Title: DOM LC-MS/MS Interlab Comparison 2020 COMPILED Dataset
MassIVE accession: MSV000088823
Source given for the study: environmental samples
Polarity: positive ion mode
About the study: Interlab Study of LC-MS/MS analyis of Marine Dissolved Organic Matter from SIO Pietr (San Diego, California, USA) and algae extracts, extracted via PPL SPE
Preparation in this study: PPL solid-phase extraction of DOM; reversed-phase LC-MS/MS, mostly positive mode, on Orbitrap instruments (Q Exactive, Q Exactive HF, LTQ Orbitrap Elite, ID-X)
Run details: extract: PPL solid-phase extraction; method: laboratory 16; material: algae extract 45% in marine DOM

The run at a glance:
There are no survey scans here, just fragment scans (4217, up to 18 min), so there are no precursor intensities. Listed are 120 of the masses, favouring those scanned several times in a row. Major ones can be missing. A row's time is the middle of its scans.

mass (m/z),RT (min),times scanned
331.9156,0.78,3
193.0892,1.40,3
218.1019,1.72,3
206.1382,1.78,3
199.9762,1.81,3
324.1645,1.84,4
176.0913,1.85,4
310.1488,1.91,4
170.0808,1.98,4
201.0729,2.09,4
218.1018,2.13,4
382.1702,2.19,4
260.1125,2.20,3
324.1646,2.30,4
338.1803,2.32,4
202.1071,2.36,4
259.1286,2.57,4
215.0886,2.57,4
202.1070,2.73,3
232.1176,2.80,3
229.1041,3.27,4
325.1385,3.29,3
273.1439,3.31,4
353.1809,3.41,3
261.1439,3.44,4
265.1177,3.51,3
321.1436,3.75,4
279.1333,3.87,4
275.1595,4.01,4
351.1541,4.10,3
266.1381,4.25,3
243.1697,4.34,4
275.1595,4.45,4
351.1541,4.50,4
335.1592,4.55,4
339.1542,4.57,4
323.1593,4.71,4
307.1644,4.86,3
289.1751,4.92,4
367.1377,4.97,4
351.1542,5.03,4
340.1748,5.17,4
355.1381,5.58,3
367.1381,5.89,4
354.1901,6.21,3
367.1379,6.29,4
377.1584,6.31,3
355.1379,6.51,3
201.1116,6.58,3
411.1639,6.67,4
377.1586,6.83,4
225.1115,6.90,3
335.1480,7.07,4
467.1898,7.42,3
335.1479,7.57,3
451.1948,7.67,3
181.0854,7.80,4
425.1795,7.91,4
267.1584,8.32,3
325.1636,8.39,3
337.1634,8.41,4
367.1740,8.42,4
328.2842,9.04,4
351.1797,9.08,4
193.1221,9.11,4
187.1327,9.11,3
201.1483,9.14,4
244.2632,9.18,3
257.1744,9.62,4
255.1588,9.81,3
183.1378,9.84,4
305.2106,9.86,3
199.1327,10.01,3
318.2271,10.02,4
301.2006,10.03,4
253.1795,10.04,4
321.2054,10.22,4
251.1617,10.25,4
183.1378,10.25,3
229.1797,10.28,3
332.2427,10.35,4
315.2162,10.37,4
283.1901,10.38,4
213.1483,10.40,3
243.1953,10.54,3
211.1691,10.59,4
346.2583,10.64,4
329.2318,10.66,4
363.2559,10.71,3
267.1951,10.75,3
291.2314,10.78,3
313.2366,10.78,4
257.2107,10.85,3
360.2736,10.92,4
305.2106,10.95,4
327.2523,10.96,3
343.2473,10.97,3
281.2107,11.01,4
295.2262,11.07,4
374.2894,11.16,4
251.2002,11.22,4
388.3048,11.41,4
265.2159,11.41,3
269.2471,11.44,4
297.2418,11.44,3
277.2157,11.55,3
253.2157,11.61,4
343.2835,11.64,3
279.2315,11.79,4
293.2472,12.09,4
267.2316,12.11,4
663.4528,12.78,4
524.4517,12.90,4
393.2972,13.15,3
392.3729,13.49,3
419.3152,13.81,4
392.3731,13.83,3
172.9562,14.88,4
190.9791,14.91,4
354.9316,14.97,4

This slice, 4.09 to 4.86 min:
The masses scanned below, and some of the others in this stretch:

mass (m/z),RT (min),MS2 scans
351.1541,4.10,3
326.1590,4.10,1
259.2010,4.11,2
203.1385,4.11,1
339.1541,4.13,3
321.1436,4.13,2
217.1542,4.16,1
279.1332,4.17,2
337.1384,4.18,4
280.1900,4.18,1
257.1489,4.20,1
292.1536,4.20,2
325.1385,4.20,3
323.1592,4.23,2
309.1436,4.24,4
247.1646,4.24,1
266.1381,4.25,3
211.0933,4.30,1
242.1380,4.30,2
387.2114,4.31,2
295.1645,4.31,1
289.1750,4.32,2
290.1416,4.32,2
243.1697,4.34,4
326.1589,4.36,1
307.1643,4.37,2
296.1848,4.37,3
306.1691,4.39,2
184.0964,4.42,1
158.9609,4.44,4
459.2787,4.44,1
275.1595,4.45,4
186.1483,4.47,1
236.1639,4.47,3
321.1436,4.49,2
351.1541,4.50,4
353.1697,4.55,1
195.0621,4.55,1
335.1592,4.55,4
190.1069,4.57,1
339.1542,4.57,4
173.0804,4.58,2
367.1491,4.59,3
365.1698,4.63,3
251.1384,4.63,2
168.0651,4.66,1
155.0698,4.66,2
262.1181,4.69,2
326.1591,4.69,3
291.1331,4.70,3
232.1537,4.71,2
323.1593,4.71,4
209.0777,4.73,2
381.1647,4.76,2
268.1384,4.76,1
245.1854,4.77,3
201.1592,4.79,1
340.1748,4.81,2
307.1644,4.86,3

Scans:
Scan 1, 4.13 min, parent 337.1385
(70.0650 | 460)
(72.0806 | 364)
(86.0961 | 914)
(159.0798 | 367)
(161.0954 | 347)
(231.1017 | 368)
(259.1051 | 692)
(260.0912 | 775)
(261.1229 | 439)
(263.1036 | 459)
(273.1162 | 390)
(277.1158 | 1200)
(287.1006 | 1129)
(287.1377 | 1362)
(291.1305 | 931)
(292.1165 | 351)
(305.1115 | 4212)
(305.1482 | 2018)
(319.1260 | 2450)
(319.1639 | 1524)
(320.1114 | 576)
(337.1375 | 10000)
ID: Best ion formula, uncertain: C16H21N2O6+.

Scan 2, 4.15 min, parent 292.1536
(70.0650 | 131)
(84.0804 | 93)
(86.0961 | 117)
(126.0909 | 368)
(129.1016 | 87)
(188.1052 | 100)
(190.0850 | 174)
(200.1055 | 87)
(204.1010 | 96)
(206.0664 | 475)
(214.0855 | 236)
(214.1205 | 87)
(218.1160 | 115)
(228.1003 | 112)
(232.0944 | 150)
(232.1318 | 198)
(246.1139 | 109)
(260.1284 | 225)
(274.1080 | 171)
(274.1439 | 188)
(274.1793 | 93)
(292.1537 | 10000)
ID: Best ion formula, uncertain: C16H22NO4+. Estimated probability 0.77.
Peaks:
  m/z 292.1537 precursor
  m/z 274.1439 C16H20NO3+ loss of H2O
  m/z 260.1284 C15H18NO3+ loss of CH4O
  m/z 232.1318 C14H18NO2+ loss of C2H4O2
  m/z 228.1003 C14H14NO2+
  m/z 218.1160 C13H16NO2+ loss of C3H6O2
  m/z 214.0855 C13H12NO2+
  m/z 204.1010 C12H14NO2+ loss of C4H8O2
  m/z 200.1055 C13H14NO+ loss of C3H8O3
  m/z 190.0850 C11H12NO2+
  m/z 126.0909 C7H12NO+
  m/z 86.0961 C5H12N+
  m/z 84.0804 C5H10N+
  m/z 70.0650 C4H8N+

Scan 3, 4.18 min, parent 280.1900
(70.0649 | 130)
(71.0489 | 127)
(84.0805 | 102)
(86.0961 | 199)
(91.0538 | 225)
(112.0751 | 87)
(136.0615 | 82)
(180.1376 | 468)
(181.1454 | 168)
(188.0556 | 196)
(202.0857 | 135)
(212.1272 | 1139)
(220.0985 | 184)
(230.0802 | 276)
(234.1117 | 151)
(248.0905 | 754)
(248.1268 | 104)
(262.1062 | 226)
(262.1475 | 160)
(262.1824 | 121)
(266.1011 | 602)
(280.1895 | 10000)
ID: Best ion formula, uncertain: C16H26NO3+.

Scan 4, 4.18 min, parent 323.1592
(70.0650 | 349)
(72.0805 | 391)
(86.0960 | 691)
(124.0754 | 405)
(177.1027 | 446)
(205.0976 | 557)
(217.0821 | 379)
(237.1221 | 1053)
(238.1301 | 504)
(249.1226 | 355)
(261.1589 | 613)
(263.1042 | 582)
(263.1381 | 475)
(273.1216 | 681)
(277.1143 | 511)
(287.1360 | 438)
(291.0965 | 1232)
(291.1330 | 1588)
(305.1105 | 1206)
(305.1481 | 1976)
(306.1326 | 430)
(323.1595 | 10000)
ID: Best ion formula, uncertain: C16H23N2O5+. Estimated probability 0.65.
Peaks:
  m/z 323.1595 precursor
  m/z 306.1326 C16H20NO5+ loss of NH3
  m/z 305.1481 C16H21N2O4+ loss of H2O
  m/z 291.1330 C15H19N2O4+ loss of CH4O
  m/z 263.1381 C14H19N2O3+ loss of C2H4O2
  m/z 261.1589 C15H21N2O2+ loss of CH2O3
  m/z 249.1226 C13H17N2O3+ loss of C3H6O2
  m/z 238.1301 C12H18N2O3+•
  m/z 237.1221 C12H17N2O3+ loss of C4H6O2
  m/z 217.0821 C8H13N2O5+
  m/z 177.1027 C10H13N2O+
  m/z 124.0754 C7H10NO+
  m/z 86.0960 C5H12N+
  m/z 72.0805 C4H10N+
  m/z 70.0650 C4H8N+

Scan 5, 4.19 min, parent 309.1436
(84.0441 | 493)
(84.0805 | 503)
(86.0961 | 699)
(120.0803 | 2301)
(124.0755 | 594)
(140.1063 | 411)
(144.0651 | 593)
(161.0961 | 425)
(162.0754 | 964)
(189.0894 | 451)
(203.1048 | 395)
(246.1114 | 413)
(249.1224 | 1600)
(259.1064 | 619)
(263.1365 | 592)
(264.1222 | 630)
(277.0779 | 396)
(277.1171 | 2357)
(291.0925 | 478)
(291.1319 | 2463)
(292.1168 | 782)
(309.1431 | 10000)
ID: Likely formula C15H20N2O5 ([M+H]+, ion C15H21N2O5+). Estimated probability 0.78.
Peaks:
  m/z 309.1431 precursor
  m/z 292.1168 C15H18NO5+ loss of NH3
  m/z 277.1171 C14H17N2O4+ loss of CH4O
  m/z 264.1222 C14H18NO4+ loss of CH3NO
  m/z 259.1064 C14H15N2O3+
  m/z 249.1224 C13H17N2O3+ loss of C2H4O2
  m/z 246.1114 C14H16NO3+ loss of CH5NO2
  m/z 162.0754 C6H12NO4+
  m/z 161.0961 C11H13O+
  m/z 144.0651 C6H10NO3+
  m/z 140.1063 C8H14NO+
  m/z 124.0755 C7H10NO+
  m/z 120.0803 C8H10N+
  m/z 86.0961 C5H12N+
  m/z 84.0805 C5H10N+
  m/z 84.0441 C4H6NO+

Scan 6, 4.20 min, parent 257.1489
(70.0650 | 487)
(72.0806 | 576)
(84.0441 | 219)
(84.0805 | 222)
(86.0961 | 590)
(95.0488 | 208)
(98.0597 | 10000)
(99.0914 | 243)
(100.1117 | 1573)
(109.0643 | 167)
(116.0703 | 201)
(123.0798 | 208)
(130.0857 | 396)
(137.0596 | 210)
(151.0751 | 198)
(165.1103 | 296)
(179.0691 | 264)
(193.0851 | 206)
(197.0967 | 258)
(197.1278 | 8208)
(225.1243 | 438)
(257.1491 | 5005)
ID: Best ion formula, uncertain: C12H21N2O4+. Estimated probability 0.77.
Peaks:
  m/z 257.1491 precursor
  m/z 197.1278 C10H17N2O2+ loss of C2H4O2
  m/z 100.1117 C6H14N+
  m/z 98.0597 C5H8NO+
  m/z 86.0961 C5H12N+
  m/z 72.0806 C4H10N+
  m/z 70.0650 C4H8N+

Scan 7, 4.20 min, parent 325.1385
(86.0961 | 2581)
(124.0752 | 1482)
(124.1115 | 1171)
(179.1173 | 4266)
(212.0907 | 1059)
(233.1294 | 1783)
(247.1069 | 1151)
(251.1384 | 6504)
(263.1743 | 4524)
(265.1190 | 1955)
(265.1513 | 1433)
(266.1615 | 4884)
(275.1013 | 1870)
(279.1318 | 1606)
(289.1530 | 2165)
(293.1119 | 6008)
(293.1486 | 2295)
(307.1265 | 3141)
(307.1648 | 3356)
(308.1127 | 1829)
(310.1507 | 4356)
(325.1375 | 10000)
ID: Likely formula C15H20N2O6 ([M+H]+, ion C15H21N2O6+). Estimated probability 0.85. Class: Carboxylic acids and derivatives. A better scan would help confirm this.
Possible structures for C15H20N2O6 [M+H]+ (probability):
  COC(=O)C(Cc1ccc(O)cc1)NC(=O)C(N)CCC(=O)O (in silico): 0.11
  other: 0.89
Peaks:
  m/z 325.1375 precursor
  m/z 308.1127 C15H18NO6+ loss of NH3
  m/z 293.1119 C14H17N2O5+ loss of CH4O
  m/z 275.1013 C14H15N2O4+
  m/z 251.1384 C13H19N2O3+ loss of C2H2O3
  m/z 247.1069 C13H15N2O3+ loss of C2H6O3
  m/z 212.0907 C10H14NO4+
  m/z 179.1173 C10H15N2O+
  m/z 124.1115 C8H14N+
  m/z 124.0752 C7H10NO+
  m/z 86.0961 C5H12N+

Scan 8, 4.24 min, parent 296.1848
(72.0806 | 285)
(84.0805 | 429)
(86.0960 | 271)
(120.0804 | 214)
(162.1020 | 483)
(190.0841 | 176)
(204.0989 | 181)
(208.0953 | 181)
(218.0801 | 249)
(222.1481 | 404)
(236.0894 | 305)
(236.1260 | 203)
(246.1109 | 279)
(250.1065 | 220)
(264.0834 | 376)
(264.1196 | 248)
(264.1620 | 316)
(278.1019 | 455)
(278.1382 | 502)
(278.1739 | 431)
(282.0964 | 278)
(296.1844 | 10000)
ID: Best ion formula, uncertain: C16H26NO4+. A better scan would help confirm this.

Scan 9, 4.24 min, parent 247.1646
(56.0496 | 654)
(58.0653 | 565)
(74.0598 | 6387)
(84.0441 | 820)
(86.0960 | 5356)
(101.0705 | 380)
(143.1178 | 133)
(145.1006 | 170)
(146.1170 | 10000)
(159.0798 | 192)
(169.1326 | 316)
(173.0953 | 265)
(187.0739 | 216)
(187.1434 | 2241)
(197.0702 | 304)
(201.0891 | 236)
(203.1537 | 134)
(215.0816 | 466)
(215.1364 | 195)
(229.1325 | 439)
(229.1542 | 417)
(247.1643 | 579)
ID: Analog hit: Thr-Ile | CCC(C)C(NC(=O)C(N)C(C)O)C(=O)O | [M+H]+ | delta +14.0157 | +CH2. (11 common, 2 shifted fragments) That gives C11H22N2O4 ([M+H]+). Treat the relationship as a lead only.
Peaks:
  m/z 247.1643 precursor
  m/z 229.1542 C11H21N2O3+ loss of H2O
  m/z 187.1434 C9H19N2O2+ loss of C2H4O2
  m/z 169.1326 C9H17N2O+ loss of C2H6O3
  m/z 146.1170 C7H16NO2+
  m/z 143.1178 C7H15N2O+
  m/z 101.0705 C4H9N2O+
  m/z 86.0960 C5H12N+
  m/z 84.0441 C4H6NO+
  m/z 74.0598 C3H8NO+
  m/z 58.0653 C3H8N+
  m/z 56.0496 C3H6N+

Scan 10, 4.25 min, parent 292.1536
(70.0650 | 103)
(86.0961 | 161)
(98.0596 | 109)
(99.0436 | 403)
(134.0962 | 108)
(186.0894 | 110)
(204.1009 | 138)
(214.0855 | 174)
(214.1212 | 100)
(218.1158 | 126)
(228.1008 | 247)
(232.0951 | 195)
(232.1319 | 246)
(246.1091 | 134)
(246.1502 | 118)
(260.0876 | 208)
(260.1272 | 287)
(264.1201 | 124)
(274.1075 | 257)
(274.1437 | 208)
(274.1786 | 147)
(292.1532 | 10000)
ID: Composition C16H22NO4+; not identified further. Estimated probability 0.97.
Peaks:
  m/z 292.1532 precursor
  m/z 274.1437 C16H20NO3+ loss of H2O
  m/z 260.1272 C15H18NO3+ loss of CH4O
  m/z 232.1319 C14H18NO2+ loss of C2H4O2
  m/z 228.1008 C14H14NO2+
  m/z 214.1212 C14H16NO+ loss of C2H6O3
  m/z 214.0855 C13H12NO2+
  m/z 204.1009 C12H14NO2+ loss of C4H8O2
  m/z 134.0962 C9H12N+
  m/z 99.0436 C5H7O2+
  m/z 98.0596 C5H8NO+
  m/z 86.0961 C5H12N+
  m/z 70.0650 C4H8N+

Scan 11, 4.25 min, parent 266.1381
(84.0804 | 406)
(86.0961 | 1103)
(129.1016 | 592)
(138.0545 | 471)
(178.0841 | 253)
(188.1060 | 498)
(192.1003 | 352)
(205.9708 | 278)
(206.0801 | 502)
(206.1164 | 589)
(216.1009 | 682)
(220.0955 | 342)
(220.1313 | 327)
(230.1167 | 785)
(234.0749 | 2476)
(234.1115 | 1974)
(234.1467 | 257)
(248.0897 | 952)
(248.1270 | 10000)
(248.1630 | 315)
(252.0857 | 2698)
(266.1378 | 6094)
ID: Composition C14H20NO4+; not identified further. Estimated probability 1.00.
Peaks:
  m/z 266.1378 precursor
  m/z 248.1270 C14H18NO3+ loss of H2O
  m/z 234.1115 C13H16NO3+ loss of CH4O
  m/z 230.1167 C14H16NO2+ loss of 2 H2O
  m/z 216.1009 C13H14NO2+
  m/z 206.1164 C12H16NO2+ loss of C2H4O2
  m/z 206.0801 C11H12NO3+ loss of C3H8O
  m/z 188.1060 C12H14NO+ loss of C2H6O3
  m/z 138.0545 C7H8NO2+
  m/z 86.0961 C5H12N+
  m/z 84.0804 C5H10N+

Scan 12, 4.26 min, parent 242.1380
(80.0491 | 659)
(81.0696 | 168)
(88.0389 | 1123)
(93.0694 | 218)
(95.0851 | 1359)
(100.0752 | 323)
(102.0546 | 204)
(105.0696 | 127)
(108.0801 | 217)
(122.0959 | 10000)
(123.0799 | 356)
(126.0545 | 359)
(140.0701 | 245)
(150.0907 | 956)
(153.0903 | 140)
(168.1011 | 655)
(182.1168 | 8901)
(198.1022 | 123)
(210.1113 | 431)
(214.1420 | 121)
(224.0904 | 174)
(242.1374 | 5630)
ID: Tentatively C=C(C)C1CNC(C(=O)OC)C1CC(=O)OC (C12H19NO4, [M+H]+). Estimated probability 0.51. Class: Carboxylic acids and derivatives.
Possible structures for C12H19NO4 [M+H]+ (probability):
  C=C(C)C1CNC(C(=O)OC)C1CC(=O)OC: 0.51
  other: 0.49
Peaks:
  m/z 242.1374 precursor
  m/z 210.1113 C11H16NO3+ loss of CH4O
  m/z 182.1168 C10H16NO2+ loss of C2H4O2
  m/z 168.1011 C9H14NO2+ loss of C3H6O2
  m/z 150.0907 C9H12NO+ loss of C3H8O3
  m/z 122.0959 C8H12N+
  m/z 95.0851 C7H11+
  m/z 88.0389 C3H6NO2+
  m/z 80.0491 C5H6N+

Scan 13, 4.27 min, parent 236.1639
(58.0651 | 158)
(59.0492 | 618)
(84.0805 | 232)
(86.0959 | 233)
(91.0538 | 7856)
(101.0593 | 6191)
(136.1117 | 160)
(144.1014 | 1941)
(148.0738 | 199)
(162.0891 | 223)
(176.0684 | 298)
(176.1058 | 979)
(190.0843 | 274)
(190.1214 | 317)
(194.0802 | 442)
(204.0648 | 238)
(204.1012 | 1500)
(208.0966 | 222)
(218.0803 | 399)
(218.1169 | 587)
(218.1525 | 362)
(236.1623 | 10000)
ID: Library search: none. Ranked ion formulas (unconfirmed): C14H22NO2+ 0.91. If right, neutral C14H21NO2, [M+H]+. If C14H22NO2+: assigned product ions: 218.1525 C14H20NO+, 190.1214 C12H16NO+, 176.1058 C11H14NO+, 144.1014 C7H14NO2+, 101.0593 C5H9O2+, 91.0538 C7H7+, 59.0492 C3H7O+.

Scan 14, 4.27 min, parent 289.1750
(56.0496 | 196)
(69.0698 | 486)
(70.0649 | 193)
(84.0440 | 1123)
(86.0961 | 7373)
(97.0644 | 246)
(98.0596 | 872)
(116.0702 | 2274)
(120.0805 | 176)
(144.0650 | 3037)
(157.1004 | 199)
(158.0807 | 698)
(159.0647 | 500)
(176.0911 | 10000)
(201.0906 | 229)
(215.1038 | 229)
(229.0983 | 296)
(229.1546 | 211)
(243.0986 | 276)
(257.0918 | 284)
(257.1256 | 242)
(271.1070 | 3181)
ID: Likely formula C13H24N2O5 ([M+H]+, ion C13H25N2O5+). Estimated probability 0.97. Class: Carboxylic acids and derivatives.
Peaks:
  m/z 176.0911 C7H14NO4+
  m/z 159.0647 C7H11O4+
  m/z 158.0807 C7H12NO3+
  m/z 144.0650 C6H10NO3+
  m/z 116.0702 C5H10NO2+
  m/z 98.0596 C5H8NO+
  m/z 86.0961 C5H12N+
  m/z 84.0440 C4H6NO+
  m/z 69.0698 C5H9+

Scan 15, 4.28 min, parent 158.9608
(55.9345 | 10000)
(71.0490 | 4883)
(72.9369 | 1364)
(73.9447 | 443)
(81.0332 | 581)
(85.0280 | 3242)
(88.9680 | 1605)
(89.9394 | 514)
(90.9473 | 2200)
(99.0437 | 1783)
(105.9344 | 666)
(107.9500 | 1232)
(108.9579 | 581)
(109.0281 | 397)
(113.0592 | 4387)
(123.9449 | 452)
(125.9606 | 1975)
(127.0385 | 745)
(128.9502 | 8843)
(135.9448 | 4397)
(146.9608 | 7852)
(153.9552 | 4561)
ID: Likely inorganic or metal-containing ion. Estimated probability 0.80.

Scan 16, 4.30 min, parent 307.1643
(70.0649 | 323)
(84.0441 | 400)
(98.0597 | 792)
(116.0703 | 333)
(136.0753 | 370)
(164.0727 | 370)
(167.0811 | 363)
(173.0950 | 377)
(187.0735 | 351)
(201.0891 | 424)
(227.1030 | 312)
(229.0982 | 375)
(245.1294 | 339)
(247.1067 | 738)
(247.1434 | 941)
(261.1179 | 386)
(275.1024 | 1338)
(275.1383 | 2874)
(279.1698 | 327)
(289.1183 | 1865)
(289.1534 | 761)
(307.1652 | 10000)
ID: Best ion formula, uncertain: C16H23N2O4+. Estimated probability 0.75.
Peaks:
  m/z 307.1652 precursor
  m/z 289.1534 C16H21N2O3+ loss of H2O
  m/z 279.1698 C15H23N2O3+ loss of CO
  m/z 275.1383 C15H19N2O3+ loss of CH4O
  m/z 247.1434 C14H19N2O2+ loss of C2H4O2
  m/z 247.1067 C13H15N2O3+ loss of C3H8O
  m/z 227.1030 C10H15N2O4+ loss of C6H8
  m/z 173.0950 C12H13O+
  m/z 167.0811 C8H11N2O2+
  m/z 136.0753 C8H10NO+
  m/z 116.0703 C5H10NO2+
  m/z 98.0597 C5H8NO+
  m/z 84.0441 C4H6NO+
  m/z 70.0649 C4H8N+

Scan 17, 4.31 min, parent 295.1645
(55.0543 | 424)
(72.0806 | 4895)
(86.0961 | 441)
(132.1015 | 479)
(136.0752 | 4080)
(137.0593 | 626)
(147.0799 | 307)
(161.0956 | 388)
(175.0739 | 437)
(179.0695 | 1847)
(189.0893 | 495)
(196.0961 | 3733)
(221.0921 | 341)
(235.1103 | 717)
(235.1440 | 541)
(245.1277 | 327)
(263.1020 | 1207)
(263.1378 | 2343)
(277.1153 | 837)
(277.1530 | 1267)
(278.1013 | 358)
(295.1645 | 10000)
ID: Likely formula C15H22N2O4 ([M+H]+, ion C15H23N2O4+). Estimated probability 0.97. Class: Carboxylic acids and derivatives.
Possible structures for C15H22N2O4 [M+H]+ (probability):
  COC(=O)C(Cc1ccc(O)cc1)NC(=O)C(N)C(C)C: 0.14
  other: 0.86
Peaks:
  m/z 295.1645 precursor
  m/z 277.1530 C15H21N2O3+ loss of H2O
  m/z 263.1378 C14H19N2O3+ loss of CH4O
  m/z 245.1277 C14H17N2O2+
  m/z 235.1440 C13H19N2O2+ loss of C2H4O2
  m/z 221.0921 C11H13N2O3+ loss of C4H10O
  m/z 196.0961 C10H14NO3+ loss of C5H9NO
  m/z 179.0695 C10H11O3+
  m/z 161.0956 C11H13O+
  m/z 147.0799 C10H11O+
  m/z 137.0593 C8H9O2+
  m/z 136.0752 C8H10NO+
  m/z 132.1015 C6H14NO2+
  m/z 86.0961 C5H12N+
  m/z 72.0806 C4H10N+
  m/z 55.0543 C4H7+

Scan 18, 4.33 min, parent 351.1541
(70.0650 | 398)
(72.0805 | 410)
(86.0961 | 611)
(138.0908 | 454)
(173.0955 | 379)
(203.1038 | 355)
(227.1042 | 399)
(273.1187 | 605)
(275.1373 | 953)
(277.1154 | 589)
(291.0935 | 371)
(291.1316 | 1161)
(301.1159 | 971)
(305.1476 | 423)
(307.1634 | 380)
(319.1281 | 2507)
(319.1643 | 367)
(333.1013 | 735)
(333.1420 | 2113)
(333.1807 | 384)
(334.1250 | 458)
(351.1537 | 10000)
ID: Composition C17H23N2O6+; not identified further. A better scan would help confirm this. Estimated probability 0.95.
Peaks:
  m/z 351.1537 precursor
  m/z 319.1281 C16H19N2O5+ loss of CH4O
  m/z 307.1634 C16H23N2O4+ loss of CO2
  m/z 275.1373 C15H19N2O3+ loss of C2H4O3
  m/z 173.0955 C12H13O+
  m/z 138.0908 C8H12NO+
  m/z 86.0961 C5H12N+
  m/z 72.0805 C4H10N+
  m/z 70.0650 C4H8N+

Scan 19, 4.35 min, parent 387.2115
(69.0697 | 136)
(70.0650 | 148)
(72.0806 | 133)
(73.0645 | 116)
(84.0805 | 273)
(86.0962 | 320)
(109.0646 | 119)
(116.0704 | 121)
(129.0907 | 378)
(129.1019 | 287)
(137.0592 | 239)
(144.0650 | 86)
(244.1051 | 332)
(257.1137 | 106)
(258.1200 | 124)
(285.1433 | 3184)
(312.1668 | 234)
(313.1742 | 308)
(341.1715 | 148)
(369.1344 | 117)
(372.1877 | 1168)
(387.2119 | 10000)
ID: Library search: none. Ranked ion formulas (unconfirmed): C18H31N2O7+ 0.37. By mass alone: 129.1019 C6H13N2O+, 129.0907 C7H13O2+, 86.0962 C5H12N+, 84.0805 C5H10N+.

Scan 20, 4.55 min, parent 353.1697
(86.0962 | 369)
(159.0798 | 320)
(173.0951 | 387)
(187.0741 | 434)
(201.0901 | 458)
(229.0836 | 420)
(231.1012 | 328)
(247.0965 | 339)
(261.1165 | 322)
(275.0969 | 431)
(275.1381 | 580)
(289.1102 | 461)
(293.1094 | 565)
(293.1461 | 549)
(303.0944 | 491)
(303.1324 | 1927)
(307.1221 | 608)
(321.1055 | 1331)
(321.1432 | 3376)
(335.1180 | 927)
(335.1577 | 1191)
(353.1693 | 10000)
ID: Best ion formula, uncertain: C17H25N2O6+. Estimated probability 0.72.
Peaks:
  m/z 353.1693 precursor
  m/z 321.1432 C16H21N2O5+ loss of CH4O
  m/z 303.1324 C16H19N2O4+
  m/z 275.1381 C15H19N2O3+ loss of C2H6O3
  m/z 247.0965 C14H15O4+
  m/z 231.1012 C14H15O3+
  m/z 201.0901 C13H13O2+
  m/z 187.0741 C12H11O2+
  m/z 173.0951 C12H13O+
  m/z 159.0798 C11H11O+
  m/z 86.0962 C5H12N+

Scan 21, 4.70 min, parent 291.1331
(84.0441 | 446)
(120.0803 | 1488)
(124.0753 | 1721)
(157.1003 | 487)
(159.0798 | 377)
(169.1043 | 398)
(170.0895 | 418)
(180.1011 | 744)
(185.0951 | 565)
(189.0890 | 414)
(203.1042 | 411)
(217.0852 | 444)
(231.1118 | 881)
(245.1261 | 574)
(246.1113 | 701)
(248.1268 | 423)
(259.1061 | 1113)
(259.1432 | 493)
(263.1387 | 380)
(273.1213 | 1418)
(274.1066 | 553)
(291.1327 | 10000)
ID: Best ion formula, uncertain: C15H19N2O4+. Estimated probability 0.68.
Peaks:
  m/z 291.1327 precursor
  m/z 274.1066 C15H16NO4+ loss of NH3
  m/z 263.1387 C14H19N2O3+ loss of CO
  m/z 259.1061 C14H15N2O3+ loss of CH4O
  m/z 248.1268 C14H18NO3+ loss of HNCO
  m/z 246.1113 C14H16NO3+ loss of CH3NO
  m/z 231.1118 C13H15N2O2+ loss of C2H4O2
  m/z 217.0852 C13H13O3+ loss of C2H6N2O
  m/z 185.0951 C13H13O+
  m/z 180.1011 C10H14NO2+
  m/z 159.0798 C11H11O+
  m/z 157.1003 C12H13+
  m/z 124.0753 C7H10NO+
  m/z 120.0803 C8H10N+
  m/z 84.0441 C4H6NO+

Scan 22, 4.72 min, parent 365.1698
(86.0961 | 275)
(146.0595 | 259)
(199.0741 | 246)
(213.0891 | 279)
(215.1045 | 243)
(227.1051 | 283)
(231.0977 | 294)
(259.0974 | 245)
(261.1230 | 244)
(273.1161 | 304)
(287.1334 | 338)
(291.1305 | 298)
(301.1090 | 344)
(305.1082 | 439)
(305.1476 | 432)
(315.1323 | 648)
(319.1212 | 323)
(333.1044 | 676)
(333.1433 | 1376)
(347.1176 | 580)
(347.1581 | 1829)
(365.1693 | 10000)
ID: Composition C18H25N2O6+; not identified further. Estimated probability 0.97.
Peaks:
  m/z 365.1693 precursor
  m/z 347.1581 C18H23N2O5+ loss of H2O
  m/z 333.1433 C17H21N2O5+ loss of CH4O
  m/z 315.1323 C17H19N2O4+
  m/z 261.1230 C14H17N2O3+
  m/z 231.0977 C9H15N2O5+
  m/z 227.1051 C15H15O2+
  m/z 199.0741 C13H11O2+
  m/z 146.0595 C9H8NO+
  m/z 86.0961 C5H12N+

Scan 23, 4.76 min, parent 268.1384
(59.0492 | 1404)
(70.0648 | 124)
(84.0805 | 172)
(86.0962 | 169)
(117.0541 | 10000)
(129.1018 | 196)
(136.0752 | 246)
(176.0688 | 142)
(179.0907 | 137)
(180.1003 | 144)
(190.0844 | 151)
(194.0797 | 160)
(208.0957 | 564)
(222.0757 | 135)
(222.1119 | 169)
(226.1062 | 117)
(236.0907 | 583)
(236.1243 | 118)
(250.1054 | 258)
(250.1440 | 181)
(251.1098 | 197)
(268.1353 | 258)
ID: Likely formula C10H18O7 ([M+NH4]+, ion C10H22NO7+). Estimated probability 0.97. Class: Carboxylic acids and derivatives.
Peaks:
  m/z 268.1353 precursor
  m/z 117.0541 C5H9O3+
  m/z 59.0492 C3H7O+

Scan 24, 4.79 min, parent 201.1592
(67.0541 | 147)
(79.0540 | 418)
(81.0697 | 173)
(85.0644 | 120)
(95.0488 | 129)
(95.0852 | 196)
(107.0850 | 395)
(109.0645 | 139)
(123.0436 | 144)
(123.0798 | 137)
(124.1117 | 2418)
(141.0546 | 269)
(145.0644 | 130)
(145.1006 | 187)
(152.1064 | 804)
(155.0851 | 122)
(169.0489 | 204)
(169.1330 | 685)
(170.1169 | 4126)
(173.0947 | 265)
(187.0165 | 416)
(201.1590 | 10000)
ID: Composition C10H21N2O2+; not identified further. Estimated probability 0.99.
Peaks:
  m/z 201.1590 precursor
  m/z 170.1169 C9H16NO2+ loss of CH5N
  m/z 169.1330 C9H17N2O+ loss of CH4O
  m/z 152.1064 C9H14NO+
  m/z 124.1117 C8H14N+ loss of C2H7NO2
  m/z 107.0850 C8H11+
  m/z 95.0852 C7H11+
  m/z 81.0697 C6H9+
  m/z 79.0540 C6H7+

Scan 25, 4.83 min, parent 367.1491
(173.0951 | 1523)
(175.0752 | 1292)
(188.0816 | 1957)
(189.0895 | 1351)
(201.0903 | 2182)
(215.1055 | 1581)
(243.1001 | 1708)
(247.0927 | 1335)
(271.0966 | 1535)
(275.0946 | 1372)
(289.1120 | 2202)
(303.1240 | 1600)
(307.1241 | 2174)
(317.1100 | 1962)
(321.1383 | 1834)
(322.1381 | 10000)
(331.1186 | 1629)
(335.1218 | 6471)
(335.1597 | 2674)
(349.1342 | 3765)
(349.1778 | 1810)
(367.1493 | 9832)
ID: Best ion formula, uncertain: C17H23N2O7+.

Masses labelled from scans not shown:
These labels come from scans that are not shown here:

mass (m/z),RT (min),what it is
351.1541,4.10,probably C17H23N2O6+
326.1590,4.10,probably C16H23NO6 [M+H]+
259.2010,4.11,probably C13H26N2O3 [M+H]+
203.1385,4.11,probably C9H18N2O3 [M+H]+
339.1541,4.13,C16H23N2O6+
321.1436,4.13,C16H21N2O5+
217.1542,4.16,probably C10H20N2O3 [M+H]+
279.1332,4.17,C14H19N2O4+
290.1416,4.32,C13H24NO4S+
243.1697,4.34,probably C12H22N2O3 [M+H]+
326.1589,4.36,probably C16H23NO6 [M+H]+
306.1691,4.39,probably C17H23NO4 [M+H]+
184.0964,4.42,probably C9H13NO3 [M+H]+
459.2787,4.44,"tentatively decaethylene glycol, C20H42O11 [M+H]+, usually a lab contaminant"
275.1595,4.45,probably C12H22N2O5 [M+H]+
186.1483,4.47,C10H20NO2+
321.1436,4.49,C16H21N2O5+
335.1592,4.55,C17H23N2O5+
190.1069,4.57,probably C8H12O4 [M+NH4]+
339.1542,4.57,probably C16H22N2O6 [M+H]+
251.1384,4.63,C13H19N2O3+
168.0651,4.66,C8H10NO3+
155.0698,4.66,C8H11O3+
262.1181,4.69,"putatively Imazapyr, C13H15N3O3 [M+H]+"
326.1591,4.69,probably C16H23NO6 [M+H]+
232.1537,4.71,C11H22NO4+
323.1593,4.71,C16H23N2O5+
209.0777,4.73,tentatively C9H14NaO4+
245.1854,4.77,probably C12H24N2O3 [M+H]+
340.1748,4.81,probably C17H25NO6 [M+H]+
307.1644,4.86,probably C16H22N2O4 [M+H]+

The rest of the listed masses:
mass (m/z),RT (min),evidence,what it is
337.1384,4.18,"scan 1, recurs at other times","tentatively C16H21N2O6+ (perhaps background, or a peak's tail)"
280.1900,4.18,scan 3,tentatively C16H26NO3+
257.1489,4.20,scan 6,tentatively C12H21N2O4+
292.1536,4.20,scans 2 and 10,tentatively C16H22NO4+
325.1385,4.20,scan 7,probably C15H20N2O6 [M+H]+
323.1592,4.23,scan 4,tentatively C16H23N2O5+
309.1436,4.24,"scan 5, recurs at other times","probably C15H20N2O5 [M+H]+ (perhaps background, or a peak's tail)"
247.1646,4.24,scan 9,probably C11H22N2O4 [M+H]+
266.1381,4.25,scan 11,C14H20NO4+
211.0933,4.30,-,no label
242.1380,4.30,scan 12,"tentatively C=C(C)C1CNC(C(=O)OC)C1CC(=O)OC, C12H19NO4 [M+H]+"
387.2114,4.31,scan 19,no label
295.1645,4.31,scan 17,probably C15H22N2O4 [M+H]+
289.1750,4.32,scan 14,probably C13H24N2O5 [M+H]+
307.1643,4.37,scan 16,tentatively C16H23N2O4+
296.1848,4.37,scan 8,tentatively C16H26NO4+
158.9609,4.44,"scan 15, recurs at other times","probably an inorganic or metal-containing ion (perhaps background, or a peak's tail)"
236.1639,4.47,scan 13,no label
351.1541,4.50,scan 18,probably C17H23N2O6+
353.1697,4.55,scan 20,tentatively C17H25N2O6+
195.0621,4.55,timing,probably [M+Na]+ of the molecule that gives 190.1069 (C8H12O4)
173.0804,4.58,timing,probably [M+H]+ of the molecule that gives 190.1069 (C8H12O4)
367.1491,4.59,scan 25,tentatively C17H23N2O7+
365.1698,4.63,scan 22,C18H25N2O6+
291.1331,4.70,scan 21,tentatively C15H19N2O4+
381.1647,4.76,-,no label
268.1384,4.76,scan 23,probably C10H18O7 [M+NH4]+
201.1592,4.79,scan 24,C10H21N2O2+

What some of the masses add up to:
- At 4.57 min, 3 masses probably come from one molecule, C8H12O4: 190.1069 [M+NH4]+, 173.0804 [M+H]+ and 195.0621 [M+Na]+.